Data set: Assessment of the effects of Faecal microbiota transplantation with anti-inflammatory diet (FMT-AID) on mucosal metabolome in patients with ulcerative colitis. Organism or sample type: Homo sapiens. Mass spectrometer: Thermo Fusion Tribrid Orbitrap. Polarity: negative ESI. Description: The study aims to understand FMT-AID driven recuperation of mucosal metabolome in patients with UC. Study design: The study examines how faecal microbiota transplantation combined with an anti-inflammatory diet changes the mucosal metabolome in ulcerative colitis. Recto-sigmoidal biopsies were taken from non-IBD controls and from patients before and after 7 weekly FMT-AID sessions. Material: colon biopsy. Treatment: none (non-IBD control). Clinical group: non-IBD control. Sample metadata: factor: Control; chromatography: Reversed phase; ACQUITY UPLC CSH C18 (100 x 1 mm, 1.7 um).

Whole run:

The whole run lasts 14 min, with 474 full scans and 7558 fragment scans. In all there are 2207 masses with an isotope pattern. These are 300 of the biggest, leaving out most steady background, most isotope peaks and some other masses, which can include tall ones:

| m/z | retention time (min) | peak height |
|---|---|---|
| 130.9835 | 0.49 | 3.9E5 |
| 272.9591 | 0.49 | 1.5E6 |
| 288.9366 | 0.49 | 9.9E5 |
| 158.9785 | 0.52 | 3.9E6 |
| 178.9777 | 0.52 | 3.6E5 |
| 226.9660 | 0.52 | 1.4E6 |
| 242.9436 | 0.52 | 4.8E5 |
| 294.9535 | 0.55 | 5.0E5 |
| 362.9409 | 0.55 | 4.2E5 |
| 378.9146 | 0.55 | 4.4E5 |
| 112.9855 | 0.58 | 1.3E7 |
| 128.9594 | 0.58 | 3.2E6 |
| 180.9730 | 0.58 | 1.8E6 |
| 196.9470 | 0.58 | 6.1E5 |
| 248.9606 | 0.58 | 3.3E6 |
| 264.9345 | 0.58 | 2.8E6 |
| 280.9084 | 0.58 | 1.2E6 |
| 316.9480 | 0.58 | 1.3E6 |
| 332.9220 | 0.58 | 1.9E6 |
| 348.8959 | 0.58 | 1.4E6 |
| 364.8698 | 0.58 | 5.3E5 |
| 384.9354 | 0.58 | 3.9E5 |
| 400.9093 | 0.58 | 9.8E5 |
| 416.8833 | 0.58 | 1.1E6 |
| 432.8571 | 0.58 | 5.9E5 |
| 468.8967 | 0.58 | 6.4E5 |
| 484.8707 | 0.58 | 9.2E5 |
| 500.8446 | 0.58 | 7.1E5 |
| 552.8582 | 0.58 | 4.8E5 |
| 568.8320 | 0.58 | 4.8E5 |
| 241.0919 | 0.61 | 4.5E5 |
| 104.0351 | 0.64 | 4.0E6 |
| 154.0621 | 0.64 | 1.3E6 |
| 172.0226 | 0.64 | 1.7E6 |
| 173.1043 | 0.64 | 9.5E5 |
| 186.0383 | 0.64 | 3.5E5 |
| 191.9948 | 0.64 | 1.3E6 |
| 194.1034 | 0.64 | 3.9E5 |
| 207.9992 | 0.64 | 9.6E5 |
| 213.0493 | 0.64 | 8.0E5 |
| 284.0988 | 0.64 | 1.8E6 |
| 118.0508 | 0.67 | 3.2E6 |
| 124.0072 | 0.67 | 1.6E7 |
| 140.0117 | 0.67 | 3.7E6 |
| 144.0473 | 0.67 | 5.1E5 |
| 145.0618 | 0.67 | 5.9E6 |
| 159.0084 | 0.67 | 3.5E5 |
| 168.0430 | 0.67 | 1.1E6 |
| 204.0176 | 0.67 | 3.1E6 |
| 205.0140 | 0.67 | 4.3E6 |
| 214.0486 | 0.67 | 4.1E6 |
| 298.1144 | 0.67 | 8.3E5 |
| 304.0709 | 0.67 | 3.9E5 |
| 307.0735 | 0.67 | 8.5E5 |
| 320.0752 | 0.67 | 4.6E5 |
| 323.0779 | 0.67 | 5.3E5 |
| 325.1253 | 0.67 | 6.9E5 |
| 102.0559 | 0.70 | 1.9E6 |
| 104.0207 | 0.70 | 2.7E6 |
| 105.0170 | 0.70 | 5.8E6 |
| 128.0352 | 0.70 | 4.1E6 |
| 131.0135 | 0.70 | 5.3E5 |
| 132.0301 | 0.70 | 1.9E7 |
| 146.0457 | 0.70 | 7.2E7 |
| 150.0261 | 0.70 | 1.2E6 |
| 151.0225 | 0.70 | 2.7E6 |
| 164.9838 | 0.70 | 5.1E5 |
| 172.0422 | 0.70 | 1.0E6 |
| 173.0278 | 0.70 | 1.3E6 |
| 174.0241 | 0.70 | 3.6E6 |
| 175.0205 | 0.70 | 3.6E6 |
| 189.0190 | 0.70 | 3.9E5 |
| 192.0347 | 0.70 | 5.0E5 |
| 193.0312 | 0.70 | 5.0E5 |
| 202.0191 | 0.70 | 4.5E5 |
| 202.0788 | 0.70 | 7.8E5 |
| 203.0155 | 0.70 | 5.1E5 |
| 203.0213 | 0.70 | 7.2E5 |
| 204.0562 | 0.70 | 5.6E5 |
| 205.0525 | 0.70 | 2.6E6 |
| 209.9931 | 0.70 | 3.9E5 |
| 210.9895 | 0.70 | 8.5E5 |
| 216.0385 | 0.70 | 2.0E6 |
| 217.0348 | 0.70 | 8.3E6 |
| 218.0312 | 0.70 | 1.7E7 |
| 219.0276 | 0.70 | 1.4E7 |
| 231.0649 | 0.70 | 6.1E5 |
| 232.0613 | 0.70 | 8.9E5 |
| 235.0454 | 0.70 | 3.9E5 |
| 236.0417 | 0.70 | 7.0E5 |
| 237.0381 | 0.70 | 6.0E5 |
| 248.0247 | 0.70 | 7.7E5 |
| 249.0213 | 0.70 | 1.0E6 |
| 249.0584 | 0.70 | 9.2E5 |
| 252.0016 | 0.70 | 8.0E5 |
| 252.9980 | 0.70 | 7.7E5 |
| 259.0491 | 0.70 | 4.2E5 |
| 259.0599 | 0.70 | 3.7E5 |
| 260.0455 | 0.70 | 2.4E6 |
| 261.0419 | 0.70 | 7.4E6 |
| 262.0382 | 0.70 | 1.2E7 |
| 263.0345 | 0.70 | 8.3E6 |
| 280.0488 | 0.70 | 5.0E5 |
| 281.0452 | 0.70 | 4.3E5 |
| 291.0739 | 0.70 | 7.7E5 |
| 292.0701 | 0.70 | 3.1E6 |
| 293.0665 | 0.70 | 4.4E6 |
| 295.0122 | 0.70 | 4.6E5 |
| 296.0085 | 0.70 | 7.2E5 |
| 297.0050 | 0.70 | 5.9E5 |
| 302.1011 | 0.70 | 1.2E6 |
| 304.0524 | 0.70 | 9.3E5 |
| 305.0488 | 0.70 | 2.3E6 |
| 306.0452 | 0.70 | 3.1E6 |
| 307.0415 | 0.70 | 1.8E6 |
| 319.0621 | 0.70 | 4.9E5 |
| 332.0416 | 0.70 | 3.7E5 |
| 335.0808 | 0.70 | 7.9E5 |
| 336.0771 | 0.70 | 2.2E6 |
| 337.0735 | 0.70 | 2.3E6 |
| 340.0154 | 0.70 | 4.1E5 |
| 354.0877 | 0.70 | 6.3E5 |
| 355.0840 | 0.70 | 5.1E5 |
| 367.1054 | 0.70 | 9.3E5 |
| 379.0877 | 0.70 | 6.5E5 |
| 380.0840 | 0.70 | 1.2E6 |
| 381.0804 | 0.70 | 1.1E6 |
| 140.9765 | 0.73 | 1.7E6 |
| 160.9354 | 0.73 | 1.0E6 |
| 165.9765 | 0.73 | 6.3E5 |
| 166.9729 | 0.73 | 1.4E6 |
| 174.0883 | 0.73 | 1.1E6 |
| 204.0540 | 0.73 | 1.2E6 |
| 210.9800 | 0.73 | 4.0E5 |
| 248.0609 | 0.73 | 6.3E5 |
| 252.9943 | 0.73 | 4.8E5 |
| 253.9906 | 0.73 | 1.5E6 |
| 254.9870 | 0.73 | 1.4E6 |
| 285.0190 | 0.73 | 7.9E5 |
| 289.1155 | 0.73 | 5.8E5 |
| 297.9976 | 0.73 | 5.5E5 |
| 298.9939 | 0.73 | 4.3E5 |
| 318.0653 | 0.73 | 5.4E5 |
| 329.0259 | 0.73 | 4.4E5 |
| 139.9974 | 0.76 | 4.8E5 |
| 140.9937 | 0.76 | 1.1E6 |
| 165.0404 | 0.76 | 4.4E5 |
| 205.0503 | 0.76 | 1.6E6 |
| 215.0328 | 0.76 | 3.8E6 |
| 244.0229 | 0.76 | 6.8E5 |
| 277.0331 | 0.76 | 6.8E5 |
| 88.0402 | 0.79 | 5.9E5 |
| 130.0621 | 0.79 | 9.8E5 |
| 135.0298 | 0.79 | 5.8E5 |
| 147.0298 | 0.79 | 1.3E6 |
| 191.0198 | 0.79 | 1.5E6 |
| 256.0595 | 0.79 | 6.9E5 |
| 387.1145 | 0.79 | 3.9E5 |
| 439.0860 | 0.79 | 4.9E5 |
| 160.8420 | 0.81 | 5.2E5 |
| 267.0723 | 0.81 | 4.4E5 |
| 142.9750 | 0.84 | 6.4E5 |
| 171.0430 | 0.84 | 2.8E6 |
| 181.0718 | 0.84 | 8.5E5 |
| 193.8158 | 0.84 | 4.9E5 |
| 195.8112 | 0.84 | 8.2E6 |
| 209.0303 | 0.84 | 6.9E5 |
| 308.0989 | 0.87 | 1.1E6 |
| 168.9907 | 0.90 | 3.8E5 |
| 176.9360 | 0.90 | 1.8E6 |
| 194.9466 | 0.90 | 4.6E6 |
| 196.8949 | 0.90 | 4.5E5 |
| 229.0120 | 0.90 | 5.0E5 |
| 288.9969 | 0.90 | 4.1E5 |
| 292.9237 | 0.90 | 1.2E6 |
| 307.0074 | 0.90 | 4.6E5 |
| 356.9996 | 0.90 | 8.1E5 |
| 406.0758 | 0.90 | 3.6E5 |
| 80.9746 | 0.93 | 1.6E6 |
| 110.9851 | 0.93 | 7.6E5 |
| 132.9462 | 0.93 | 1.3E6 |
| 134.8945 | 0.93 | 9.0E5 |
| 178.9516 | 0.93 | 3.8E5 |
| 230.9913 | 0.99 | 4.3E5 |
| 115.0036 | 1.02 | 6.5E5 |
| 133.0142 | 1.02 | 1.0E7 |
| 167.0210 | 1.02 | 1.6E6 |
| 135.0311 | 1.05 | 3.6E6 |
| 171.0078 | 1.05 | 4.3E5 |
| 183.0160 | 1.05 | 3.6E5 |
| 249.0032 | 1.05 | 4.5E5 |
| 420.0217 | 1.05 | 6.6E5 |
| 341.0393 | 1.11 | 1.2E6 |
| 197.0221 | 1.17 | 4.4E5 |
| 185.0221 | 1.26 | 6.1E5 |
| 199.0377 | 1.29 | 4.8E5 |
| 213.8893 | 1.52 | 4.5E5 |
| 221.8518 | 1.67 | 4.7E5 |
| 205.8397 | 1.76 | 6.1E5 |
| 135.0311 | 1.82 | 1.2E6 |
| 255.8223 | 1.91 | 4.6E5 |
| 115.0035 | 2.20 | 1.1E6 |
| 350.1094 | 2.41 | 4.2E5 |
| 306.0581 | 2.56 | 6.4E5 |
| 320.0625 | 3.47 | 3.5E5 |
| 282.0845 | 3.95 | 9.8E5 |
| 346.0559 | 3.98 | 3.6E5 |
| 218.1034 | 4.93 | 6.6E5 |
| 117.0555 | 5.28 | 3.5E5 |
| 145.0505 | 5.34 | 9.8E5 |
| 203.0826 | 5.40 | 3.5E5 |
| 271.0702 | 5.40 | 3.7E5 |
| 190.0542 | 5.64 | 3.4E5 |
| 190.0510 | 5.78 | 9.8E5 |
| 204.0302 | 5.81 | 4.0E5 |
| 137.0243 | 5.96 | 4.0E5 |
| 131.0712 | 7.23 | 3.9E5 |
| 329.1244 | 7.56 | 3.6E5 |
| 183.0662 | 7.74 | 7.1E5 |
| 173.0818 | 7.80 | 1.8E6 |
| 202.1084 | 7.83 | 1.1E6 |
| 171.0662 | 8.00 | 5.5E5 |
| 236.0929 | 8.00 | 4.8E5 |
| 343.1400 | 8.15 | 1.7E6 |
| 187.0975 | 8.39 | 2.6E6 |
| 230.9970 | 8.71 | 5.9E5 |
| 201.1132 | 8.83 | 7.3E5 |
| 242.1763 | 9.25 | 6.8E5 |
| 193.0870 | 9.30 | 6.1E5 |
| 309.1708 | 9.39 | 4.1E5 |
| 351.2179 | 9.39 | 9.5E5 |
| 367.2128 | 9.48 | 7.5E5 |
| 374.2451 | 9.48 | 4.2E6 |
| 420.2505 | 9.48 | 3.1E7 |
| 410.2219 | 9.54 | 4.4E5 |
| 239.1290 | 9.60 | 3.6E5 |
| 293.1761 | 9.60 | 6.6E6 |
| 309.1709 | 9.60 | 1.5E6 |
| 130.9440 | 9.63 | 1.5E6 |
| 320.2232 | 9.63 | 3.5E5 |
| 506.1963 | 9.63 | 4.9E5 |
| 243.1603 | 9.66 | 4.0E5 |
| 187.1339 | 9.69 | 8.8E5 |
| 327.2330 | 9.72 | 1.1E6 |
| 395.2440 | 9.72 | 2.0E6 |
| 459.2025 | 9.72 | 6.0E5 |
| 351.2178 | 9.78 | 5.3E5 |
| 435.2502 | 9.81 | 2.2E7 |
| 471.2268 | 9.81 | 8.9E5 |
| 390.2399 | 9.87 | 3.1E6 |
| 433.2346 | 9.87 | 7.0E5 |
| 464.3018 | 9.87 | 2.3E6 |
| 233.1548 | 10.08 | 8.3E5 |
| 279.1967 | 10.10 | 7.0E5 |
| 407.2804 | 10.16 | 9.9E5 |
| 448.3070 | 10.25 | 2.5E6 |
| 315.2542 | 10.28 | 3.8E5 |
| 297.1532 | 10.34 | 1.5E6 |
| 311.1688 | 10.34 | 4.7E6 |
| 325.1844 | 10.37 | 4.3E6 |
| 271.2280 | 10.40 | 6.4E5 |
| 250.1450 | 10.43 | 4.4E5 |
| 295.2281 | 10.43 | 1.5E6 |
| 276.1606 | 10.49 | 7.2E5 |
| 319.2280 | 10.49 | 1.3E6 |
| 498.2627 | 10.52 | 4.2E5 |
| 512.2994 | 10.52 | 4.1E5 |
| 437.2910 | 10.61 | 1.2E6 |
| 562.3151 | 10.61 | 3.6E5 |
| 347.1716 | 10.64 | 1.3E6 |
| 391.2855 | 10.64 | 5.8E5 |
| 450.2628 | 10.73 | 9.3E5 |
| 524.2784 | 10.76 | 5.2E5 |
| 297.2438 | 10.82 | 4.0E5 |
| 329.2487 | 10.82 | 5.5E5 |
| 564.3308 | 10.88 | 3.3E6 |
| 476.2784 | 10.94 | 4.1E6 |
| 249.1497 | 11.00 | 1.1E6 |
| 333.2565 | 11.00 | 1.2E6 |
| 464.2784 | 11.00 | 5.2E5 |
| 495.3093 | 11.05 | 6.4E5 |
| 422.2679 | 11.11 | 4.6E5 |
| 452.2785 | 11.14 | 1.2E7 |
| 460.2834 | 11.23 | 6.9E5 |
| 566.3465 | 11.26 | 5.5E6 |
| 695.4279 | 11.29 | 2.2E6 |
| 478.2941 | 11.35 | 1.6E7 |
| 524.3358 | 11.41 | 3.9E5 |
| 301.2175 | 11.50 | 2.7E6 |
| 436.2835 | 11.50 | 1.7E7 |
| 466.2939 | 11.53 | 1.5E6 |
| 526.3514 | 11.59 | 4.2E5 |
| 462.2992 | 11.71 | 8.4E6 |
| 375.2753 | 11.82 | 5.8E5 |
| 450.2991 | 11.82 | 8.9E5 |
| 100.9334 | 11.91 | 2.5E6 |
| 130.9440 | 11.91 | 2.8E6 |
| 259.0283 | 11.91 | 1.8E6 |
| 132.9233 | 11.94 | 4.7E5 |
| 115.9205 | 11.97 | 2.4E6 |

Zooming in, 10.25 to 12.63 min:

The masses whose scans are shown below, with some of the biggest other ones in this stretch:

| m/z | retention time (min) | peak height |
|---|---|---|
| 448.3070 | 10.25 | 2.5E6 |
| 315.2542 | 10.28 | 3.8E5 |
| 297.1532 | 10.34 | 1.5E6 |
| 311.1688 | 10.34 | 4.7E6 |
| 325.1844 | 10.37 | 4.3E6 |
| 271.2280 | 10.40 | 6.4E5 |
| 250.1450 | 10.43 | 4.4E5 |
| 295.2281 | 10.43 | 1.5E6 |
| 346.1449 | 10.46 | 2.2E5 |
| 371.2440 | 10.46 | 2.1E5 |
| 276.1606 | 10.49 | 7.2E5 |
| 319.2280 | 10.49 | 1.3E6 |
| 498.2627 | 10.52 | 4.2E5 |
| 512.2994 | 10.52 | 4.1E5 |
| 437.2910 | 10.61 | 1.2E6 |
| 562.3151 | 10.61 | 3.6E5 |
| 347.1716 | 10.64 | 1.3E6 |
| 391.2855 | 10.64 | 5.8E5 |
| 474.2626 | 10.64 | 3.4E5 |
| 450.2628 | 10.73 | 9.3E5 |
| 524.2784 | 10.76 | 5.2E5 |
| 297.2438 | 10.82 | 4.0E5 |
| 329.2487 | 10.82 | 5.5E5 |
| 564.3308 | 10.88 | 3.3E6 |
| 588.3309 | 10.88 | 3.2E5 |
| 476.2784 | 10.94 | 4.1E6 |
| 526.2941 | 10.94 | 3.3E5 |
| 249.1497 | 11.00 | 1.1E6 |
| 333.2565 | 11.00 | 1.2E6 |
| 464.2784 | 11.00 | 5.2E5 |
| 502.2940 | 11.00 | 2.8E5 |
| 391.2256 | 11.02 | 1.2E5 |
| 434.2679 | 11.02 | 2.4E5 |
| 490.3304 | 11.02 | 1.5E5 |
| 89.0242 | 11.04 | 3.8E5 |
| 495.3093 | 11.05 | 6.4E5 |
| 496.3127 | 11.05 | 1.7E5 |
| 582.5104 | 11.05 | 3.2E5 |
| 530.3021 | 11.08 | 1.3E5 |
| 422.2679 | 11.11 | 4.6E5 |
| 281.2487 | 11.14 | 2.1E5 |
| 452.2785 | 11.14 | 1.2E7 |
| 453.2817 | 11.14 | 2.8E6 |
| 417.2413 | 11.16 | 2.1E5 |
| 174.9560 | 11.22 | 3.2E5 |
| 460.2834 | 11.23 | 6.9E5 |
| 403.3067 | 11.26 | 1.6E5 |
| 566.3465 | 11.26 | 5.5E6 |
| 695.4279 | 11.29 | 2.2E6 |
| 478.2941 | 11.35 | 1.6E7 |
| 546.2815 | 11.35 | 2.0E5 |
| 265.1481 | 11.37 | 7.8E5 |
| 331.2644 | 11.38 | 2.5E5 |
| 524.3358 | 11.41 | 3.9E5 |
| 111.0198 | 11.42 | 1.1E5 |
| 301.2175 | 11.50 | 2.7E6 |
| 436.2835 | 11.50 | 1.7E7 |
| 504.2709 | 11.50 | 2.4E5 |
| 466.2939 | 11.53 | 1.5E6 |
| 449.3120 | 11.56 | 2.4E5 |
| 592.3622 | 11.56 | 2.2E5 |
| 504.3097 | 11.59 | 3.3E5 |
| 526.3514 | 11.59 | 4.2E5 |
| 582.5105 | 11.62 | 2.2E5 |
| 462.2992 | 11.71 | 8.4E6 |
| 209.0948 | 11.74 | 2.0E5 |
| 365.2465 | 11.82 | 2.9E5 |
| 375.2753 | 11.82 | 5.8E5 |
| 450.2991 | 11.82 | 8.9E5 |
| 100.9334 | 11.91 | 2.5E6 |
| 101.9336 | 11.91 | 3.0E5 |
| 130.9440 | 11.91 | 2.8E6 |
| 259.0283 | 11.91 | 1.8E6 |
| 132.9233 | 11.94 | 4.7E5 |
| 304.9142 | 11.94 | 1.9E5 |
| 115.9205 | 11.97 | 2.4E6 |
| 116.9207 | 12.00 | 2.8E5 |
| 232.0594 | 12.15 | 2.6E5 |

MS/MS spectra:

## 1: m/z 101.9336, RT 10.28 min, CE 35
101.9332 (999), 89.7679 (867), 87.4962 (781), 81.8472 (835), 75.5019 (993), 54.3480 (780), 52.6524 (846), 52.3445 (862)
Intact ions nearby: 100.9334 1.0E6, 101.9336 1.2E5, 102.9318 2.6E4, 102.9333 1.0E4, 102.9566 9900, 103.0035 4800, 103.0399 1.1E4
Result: Likely inorganic or metal-containing ion. This scan alone may not settle the call. Confidence 0.77.

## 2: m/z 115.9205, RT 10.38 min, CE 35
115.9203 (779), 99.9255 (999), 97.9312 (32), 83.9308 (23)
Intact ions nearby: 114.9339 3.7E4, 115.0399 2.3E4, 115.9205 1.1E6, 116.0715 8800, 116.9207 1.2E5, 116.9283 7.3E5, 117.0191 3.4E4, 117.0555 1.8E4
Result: Likely inorganic or metal-containing ion. This scan alone may not settle the call. Confidence 0.78.

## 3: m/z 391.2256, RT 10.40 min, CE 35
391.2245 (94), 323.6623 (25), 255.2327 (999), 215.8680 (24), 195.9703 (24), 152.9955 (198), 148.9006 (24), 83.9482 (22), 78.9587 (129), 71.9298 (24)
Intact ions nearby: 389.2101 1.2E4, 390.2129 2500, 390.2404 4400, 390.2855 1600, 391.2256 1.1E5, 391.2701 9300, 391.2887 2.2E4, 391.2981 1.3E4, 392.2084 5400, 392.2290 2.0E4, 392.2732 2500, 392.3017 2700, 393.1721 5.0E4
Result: [M-H]- of C19H37O6P; a weak lead is CPA(16:0/0:0), CCCCCCCCCCCCCCCC(=O)OCC1COP(=O)(O)O1 or something close to it. Confidence 0.63.
Peak formulas, by exact mass: 78.9587 O3P- | 152.9955 C3H6O5P- | 255.2327 C16H31O2- | 391.2245 C19H36O6P- (precursor)

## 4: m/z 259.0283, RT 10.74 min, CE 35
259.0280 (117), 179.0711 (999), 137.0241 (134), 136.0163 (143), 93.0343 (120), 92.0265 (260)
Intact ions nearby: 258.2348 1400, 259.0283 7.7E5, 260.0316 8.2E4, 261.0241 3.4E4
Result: [M-H]- of C10H12O6S, probably propyl 4-hydroxybenzoate sulfate, CCCOC(=O)c1ccc(OS(=O)(=O)O)cc1. Confidence 0.76.
Peak formulas, by exact mass: 92.0265 C6H4O-• | 93.0343 C6H5O- | 136.0163 C7H4O3-• | 137.0241 C7H5O3- | 179.0711 C10H11O3- | 259.0280 C10H11O6S- (precursor)
Structure candidates for C10H12O6S [M-H]-, most likely first: propyl 4-hydroxybenzoate sulfate, CCCOC(=O)c1ccc(OS(=O)(=O)O)cc1 (76%) | other (24%)

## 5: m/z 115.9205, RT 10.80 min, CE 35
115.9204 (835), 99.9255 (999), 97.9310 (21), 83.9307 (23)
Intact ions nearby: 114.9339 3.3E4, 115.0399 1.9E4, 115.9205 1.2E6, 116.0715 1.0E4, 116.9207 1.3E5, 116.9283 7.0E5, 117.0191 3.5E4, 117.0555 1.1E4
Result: Likely inorganic or metal-containing ion. This scan alone may not settle the call. Confidence 0.78.

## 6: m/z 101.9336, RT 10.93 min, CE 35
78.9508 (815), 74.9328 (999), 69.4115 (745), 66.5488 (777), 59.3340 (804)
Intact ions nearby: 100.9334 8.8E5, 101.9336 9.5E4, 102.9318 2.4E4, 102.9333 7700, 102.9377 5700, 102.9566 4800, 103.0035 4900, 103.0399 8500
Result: Likely inorganic or metal-containing ion. This scan alone may not settle the call. Confidence 0.78.

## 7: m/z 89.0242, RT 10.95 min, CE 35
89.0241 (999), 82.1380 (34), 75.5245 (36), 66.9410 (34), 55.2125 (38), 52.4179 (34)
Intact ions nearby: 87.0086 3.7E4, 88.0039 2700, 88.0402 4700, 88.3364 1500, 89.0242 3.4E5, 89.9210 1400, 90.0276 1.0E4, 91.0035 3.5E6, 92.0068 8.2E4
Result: Composition C3H5O3-; not identified further. This scan alone may not settle the call.

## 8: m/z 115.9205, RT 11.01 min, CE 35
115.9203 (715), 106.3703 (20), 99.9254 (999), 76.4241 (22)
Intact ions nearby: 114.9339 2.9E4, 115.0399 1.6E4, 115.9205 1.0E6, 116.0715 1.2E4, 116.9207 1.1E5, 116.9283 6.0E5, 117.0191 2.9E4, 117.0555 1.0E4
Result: Likely inorganic or metal-containing ion. This scan alone may not settle the call. Confidence 0.78.

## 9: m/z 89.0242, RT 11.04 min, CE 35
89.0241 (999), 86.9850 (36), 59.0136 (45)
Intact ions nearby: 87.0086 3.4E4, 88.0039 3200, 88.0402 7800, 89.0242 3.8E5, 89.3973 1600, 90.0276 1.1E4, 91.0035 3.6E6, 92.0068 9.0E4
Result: Composition C3H5O3-; not identified further. May be an in-source fragment. Confidence 0.96.
Peak formulas, by exact mass: 59.0136 C2H3O2- | 89.0241 C3H5O3- (precursor)

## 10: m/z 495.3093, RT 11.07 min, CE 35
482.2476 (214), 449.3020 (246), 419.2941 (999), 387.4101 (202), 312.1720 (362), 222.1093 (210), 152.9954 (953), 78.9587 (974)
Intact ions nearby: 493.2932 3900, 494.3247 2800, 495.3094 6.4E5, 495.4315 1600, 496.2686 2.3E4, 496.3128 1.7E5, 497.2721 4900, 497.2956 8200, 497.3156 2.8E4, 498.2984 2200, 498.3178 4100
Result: Tentative composition C24H48O8P-. Confidence 0.55.
Peak formulas, by exact mass: 78.9587 O3P- | 152.9954 C3H6O5P- | 449.3020 C23H46O6P-

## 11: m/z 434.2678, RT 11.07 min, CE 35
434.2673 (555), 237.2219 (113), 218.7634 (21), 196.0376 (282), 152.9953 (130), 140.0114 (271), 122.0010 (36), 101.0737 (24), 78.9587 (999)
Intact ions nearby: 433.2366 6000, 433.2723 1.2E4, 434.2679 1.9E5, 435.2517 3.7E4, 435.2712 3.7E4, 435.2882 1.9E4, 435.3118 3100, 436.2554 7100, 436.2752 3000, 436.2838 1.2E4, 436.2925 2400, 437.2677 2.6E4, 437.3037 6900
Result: A weak lead: LPE O-16:2, C21H42NO6P, [M-H]-. Confidence 0.60.
Peak formulas, by exact mass: 78.9587 O3P- | 140.0114 C2H7NO4P- | 152.9953 C3H6O5P- | 196.0376 C5H11NO5P- | 237.2219 C16H29O- | 434.2673 C21H41NO6P- (precursor)

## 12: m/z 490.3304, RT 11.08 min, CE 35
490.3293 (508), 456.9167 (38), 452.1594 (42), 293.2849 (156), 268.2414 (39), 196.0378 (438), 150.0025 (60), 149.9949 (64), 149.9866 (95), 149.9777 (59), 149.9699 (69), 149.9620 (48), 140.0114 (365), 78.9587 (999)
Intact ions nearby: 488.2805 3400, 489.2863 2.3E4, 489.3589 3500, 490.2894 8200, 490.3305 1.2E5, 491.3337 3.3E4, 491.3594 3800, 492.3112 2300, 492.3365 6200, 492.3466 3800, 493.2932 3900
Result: A weak lead: LPE O-20:2, C25H50NO6P, [M-H]-. Confidence 0.67.
Peak formulas, by exact mass: 78.9587 O3P- | 140.0114 C2H7NO4P- | 149.9949 C3H5NO4P- | 196.0378 C5H11NO5P- | 293.2849 C20H37O- | 490.3293 C25H49NO6P- (precursor)

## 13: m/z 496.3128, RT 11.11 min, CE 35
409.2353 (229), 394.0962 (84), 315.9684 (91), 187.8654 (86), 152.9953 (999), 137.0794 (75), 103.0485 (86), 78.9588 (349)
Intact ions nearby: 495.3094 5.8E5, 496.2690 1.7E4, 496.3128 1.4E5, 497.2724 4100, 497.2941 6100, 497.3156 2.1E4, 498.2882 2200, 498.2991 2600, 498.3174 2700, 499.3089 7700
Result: Tentative composition C24H48O8P-. What was isolated is the M+1 isotope of that ion. Confidence 0.79.

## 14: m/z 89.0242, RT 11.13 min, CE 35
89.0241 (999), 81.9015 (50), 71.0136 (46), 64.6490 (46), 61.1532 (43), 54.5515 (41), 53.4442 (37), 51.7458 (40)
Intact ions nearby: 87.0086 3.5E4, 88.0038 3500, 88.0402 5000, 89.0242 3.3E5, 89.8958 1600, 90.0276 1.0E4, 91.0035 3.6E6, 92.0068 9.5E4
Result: Composition C3H5O3-; not identified further. This scan alone may not settle the call.

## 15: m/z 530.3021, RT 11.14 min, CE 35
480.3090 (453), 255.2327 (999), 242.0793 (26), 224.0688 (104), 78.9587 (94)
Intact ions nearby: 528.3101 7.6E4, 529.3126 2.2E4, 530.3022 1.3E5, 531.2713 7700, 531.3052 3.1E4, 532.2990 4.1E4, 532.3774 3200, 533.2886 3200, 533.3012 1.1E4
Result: Probably LPC 16:0, C24H50NO7P, as [M+Cl]-. Confidence 0.85.
Peak formulas, by exact mass: 255.2327 C16H31O2-

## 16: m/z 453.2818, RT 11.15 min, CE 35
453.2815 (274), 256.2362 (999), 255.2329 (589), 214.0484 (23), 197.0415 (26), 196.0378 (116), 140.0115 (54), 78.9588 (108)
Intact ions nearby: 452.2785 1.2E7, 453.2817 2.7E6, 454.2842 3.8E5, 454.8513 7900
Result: Composition C21H43NO7P-; not identified further. What was isolated is the M+1 isotope of that ion.

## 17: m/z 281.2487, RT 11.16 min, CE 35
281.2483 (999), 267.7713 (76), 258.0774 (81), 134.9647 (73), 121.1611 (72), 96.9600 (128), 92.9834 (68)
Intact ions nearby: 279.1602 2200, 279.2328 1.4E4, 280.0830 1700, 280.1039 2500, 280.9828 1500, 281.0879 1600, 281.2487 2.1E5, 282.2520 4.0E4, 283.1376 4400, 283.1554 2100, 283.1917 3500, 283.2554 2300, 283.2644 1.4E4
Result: Tentative composition C18H33O2-. May be an in-source fragment.

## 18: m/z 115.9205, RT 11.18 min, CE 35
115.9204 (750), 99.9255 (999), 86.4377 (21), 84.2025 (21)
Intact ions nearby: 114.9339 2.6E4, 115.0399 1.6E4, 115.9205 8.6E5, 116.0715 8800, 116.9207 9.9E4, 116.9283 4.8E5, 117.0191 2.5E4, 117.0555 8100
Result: Likely inorganic or metal-containing ion. This scan alone may not settle the call. Confidence 0.78.

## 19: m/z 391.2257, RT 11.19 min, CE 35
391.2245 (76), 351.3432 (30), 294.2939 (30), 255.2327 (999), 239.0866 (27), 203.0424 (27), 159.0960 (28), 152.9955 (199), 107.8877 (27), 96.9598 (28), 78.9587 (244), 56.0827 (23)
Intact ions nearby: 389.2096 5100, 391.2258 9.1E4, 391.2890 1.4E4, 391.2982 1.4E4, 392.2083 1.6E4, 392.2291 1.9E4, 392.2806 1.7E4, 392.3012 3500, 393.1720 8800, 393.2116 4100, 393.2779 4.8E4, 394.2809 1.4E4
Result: [M-H]- of C19H37O6P; a weak lead is CPA(16:0/0:0), CCCCCCCCCCCCCCCC(=O)OCC1COP(=O)(O)O1 or something close to it. Confidence 0.62. Likely class: Glycerophospholipids.
Peak formulas, by exact mass: 78.9587 O3P- | 152.9955 C3H6O5P- | 255.2327 C16H31O2- | 391.2245 C19H36O6P- (precursor)

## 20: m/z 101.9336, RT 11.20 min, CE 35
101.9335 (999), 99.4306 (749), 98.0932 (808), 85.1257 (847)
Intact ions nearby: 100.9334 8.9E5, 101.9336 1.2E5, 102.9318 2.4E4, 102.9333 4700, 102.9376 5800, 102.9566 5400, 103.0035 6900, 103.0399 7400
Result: Likely inorganic or metal-containing ion. This scan alone may not settle the call. Confidence 0.78.

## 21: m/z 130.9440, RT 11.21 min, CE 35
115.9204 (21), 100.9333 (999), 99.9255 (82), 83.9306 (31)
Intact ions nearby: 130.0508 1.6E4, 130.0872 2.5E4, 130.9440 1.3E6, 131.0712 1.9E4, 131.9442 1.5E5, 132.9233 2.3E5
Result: Likely inorganic or metal-containing ion. Confidence 0.80.

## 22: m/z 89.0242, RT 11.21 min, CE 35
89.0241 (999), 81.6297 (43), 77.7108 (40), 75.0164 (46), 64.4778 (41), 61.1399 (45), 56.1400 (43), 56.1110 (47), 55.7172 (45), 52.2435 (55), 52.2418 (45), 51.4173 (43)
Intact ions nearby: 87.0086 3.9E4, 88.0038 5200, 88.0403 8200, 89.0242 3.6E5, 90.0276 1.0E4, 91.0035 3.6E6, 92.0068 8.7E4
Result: Composition C3H5O3-; not identified further. This scan alone may not settle the call.

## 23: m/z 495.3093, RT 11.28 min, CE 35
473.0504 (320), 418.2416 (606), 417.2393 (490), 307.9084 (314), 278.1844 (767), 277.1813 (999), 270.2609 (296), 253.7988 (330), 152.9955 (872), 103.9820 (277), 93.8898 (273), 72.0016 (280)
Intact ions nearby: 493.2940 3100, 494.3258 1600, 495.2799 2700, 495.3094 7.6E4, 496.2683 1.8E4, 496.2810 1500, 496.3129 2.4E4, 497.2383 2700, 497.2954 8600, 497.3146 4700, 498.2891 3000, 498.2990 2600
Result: Tentative composition C24H48O8P-. This scan alone may not settle the call.

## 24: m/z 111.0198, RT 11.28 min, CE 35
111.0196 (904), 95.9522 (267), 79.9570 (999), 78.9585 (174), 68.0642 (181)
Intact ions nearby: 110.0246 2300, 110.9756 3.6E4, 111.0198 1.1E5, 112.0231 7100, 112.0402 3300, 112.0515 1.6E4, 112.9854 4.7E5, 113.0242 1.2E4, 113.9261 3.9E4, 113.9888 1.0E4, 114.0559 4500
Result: Likely inorganic or metal-containing ion. Confidence 0.80.

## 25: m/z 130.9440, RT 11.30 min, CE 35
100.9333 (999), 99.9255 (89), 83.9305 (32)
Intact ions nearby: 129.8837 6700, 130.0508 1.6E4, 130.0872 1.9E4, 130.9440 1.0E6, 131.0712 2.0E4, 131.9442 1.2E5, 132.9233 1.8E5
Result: Likely inorganic or metal-containing ion. Confidence 0.80.

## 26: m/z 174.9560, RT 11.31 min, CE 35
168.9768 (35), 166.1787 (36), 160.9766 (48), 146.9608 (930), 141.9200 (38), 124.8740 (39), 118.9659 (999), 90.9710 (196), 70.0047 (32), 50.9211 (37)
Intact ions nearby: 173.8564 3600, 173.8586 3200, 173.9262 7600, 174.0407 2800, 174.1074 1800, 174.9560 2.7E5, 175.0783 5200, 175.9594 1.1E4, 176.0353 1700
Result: Probably not a sample metabolite as such: calcium adduct ion, CaC3H3O6-. Confidence 0.89.

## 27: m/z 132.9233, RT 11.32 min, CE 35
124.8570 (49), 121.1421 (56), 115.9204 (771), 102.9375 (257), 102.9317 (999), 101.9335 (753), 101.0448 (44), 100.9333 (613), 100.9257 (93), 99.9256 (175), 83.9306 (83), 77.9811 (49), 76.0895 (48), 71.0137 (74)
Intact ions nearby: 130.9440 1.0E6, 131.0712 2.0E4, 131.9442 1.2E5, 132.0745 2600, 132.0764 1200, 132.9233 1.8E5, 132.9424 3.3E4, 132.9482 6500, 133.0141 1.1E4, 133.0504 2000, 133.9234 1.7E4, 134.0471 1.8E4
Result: Likely inorganic or metal-containing ion. Confidence 0.80.

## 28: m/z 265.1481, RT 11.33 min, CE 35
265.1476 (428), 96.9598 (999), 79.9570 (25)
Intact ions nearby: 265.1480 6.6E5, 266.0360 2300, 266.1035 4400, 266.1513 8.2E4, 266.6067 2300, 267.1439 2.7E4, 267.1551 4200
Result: Likely formula C12H26O4S ([M-H]-, ion C12H25O4S-). Confidence 0.85.
Peak formulas, by exact mass: 96.9598 HO4S- | 265.1476 C12H25O4S- (precursor)

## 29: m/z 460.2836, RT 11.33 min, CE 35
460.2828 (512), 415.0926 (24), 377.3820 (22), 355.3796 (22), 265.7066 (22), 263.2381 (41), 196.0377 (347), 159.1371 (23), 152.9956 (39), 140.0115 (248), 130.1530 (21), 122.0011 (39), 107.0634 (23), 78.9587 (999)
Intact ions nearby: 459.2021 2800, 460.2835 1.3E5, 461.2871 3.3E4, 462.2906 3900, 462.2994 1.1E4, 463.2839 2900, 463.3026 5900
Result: A weak lead: LPE O-18:3, C23H44NO6P, [M-H]-. Confidence 0.60.
Peak formulas, by exact mass: 78.9587 O3P- | 140.0115 C2H7NO4P- | 196.0377 C5H11NO5P- | 263.2381 C18H31O- | 460.2828 C23H43NO6P- (precursor)

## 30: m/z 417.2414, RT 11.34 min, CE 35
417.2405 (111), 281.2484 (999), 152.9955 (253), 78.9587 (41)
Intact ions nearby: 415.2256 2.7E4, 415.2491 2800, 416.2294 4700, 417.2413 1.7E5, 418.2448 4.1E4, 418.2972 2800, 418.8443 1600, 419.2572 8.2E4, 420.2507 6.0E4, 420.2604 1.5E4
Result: [M-H]- of C21H39O6P; a weak lead is CPA(18:1(9Z)/0:0), CCCCCCCCC=CCCCCCCCC(=O)OCC1COP(=O)(O)O1 or something close to it. Confidence 0.66. Likely class: Glycerophospholipids.
Peak formulas, by exact mass: 78.9587 O3P- | 152.9955 C3H6O5P- | 281.2484 C18H33O2- | 417.2405 C21H38O6P- (precursor)

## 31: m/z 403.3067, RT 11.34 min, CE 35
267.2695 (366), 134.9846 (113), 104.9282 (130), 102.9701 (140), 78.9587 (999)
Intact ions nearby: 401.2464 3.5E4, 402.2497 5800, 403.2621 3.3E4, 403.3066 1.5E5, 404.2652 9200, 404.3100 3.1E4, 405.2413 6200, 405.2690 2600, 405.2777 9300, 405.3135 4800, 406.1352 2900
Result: Tentative composition C22H43O6-. Some main peaks are unassigned, so the spectrum may be mixed.

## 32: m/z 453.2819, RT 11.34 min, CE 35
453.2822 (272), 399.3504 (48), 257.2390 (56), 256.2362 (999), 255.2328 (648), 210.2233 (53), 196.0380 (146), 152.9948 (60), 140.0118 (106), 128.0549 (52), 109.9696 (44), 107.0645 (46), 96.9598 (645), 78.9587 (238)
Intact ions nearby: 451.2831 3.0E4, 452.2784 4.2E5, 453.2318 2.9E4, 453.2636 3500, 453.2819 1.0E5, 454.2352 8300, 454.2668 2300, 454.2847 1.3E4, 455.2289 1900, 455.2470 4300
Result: Composition C21H43NO7P-; not identified further. What was isolated is the M+1 isotope of that ion.

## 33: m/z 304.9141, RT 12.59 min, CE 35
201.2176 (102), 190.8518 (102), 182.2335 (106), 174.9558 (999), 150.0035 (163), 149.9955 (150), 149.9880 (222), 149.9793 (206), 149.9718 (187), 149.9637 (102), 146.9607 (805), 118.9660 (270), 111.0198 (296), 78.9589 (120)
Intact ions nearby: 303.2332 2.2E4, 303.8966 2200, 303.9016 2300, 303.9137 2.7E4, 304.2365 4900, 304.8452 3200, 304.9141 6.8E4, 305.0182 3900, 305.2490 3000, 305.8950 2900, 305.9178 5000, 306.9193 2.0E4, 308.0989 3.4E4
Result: Likely inorganic or metal-containing ion. Confidence 0.80.

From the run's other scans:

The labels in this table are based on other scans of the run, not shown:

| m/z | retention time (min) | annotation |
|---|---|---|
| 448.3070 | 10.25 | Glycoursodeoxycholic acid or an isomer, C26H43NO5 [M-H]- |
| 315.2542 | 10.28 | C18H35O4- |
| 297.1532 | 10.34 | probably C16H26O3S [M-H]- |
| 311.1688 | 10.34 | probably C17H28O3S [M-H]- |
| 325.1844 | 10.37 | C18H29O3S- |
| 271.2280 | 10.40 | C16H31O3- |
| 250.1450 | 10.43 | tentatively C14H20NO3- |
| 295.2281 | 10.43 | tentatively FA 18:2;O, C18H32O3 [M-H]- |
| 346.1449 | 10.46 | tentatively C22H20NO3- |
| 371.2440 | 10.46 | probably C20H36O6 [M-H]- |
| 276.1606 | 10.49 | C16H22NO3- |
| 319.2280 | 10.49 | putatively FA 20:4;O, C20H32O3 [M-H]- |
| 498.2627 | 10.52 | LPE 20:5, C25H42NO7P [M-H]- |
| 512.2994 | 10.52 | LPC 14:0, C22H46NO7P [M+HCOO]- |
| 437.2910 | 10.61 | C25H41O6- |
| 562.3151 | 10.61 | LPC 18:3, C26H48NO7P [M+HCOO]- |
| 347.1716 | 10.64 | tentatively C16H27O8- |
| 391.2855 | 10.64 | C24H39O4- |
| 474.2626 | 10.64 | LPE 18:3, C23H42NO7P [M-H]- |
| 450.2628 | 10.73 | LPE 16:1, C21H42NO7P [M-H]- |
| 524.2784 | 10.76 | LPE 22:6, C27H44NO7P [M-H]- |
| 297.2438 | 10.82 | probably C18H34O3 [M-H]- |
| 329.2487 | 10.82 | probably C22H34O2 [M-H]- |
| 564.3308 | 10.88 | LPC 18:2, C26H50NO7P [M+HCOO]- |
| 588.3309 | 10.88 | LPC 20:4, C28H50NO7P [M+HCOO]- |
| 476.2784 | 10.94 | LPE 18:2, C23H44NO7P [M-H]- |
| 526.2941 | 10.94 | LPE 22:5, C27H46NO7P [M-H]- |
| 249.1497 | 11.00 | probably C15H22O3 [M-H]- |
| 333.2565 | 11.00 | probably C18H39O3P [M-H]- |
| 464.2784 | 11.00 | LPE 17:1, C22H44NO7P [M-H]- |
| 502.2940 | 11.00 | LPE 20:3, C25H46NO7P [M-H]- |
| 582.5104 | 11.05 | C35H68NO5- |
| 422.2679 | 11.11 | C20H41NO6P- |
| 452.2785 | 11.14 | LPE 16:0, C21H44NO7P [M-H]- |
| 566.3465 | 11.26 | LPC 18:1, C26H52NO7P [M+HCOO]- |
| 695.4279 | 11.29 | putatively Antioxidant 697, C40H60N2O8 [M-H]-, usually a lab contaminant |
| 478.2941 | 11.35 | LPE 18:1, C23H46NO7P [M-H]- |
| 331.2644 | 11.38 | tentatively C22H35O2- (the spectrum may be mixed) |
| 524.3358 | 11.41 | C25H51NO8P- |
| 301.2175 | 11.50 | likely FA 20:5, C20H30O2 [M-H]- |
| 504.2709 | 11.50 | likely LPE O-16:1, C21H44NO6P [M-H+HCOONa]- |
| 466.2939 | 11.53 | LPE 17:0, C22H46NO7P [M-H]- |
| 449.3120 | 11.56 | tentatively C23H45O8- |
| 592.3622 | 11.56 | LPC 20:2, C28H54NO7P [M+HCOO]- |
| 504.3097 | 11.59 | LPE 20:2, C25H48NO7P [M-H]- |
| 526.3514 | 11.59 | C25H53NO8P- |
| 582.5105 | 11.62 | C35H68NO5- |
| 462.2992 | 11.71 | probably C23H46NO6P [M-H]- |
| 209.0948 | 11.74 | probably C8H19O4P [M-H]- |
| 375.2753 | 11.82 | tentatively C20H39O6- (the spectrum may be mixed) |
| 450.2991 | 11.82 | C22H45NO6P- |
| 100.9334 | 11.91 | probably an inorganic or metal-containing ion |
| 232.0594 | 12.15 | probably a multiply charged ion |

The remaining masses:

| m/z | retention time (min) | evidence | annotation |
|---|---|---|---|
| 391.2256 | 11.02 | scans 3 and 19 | tentatively CPA(16:0/0:0) or an isomer, C19H37O6P [M-H]- |
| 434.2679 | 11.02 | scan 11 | tentatively LPE O-16:2, C21H42NO6P [M-H]- |
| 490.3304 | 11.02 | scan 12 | tentatively LPE O-20:2, C25H50NO6P [M-H]- |
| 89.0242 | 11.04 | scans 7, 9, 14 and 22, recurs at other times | probably C3H5O3- (perhaps background, or a peak's tail) |
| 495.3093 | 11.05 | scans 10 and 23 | tentatively C24H48O8P- |
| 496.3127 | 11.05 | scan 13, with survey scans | probably an isotope peak of 495.3093 |
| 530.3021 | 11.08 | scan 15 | likely LPC 16:0, C24H50NO7P [M+Cl]- |
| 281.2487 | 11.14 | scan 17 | tentatively C18H33O2- |
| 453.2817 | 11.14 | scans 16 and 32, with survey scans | probably an isotope peak of 452.2785 |
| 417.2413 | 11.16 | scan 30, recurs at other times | tentatively CPA(18:1(9Z)/0:0) or an isomer, C21H39O6P [M-H]- (perhaps background, or a peak's tail) |
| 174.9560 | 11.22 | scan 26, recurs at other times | probably a calcium adduct ion (perhaps background, or a peak's tail) |
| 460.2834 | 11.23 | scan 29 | tentatively LPE O-18:3, C23H44NO6P [M-H]- |
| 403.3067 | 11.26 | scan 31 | tentatively C22H43O6- (the spectrum may be mixed) |
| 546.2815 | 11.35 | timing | probably [M-H+HCOONa]- of the molecule that gives 478.2941 (LPE 18:1) |
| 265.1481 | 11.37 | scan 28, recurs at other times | probably C12H26O4S [M-H]- (perhaps background, or a peak's tail) |
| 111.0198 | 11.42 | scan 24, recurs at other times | probably an inorganic or metal-containing ion (perhaps background, or a peak's tail) |
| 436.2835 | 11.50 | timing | probably [M-H]- of the molecule that gives 504.2709 (likely LPE O-16:1) |
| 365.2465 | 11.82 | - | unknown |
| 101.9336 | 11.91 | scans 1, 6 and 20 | probably an inorganic or metal-containing ion |
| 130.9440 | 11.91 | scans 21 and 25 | probably an inorganic or metal-containing ion |
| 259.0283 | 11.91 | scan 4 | likely propyl 4-hydroxybenzoate sulfate, C10H12O6S [M-H]- |
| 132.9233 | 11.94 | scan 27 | probably an inorganic or metal-containing ion |
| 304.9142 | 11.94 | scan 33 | probably an inorganic or metal-containing ion |
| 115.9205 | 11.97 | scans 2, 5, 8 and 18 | probably an inorganic or metal-containing ion |
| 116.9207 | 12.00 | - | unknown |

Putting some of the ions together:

- At 11.35 min, 2 masses probably come from one molecule, LPE 18:1 (C23H46NO7P): 478.2941 [M-H]- and 546.2815 [M-H+HCOONa]-.
- At 11.50 min, 2 masses probably come from one molecule, likely LPE O-16:1 (C21H44NO6P): 504.2709 [M-H+HCOONa]- and 436.2835 [M-H]-.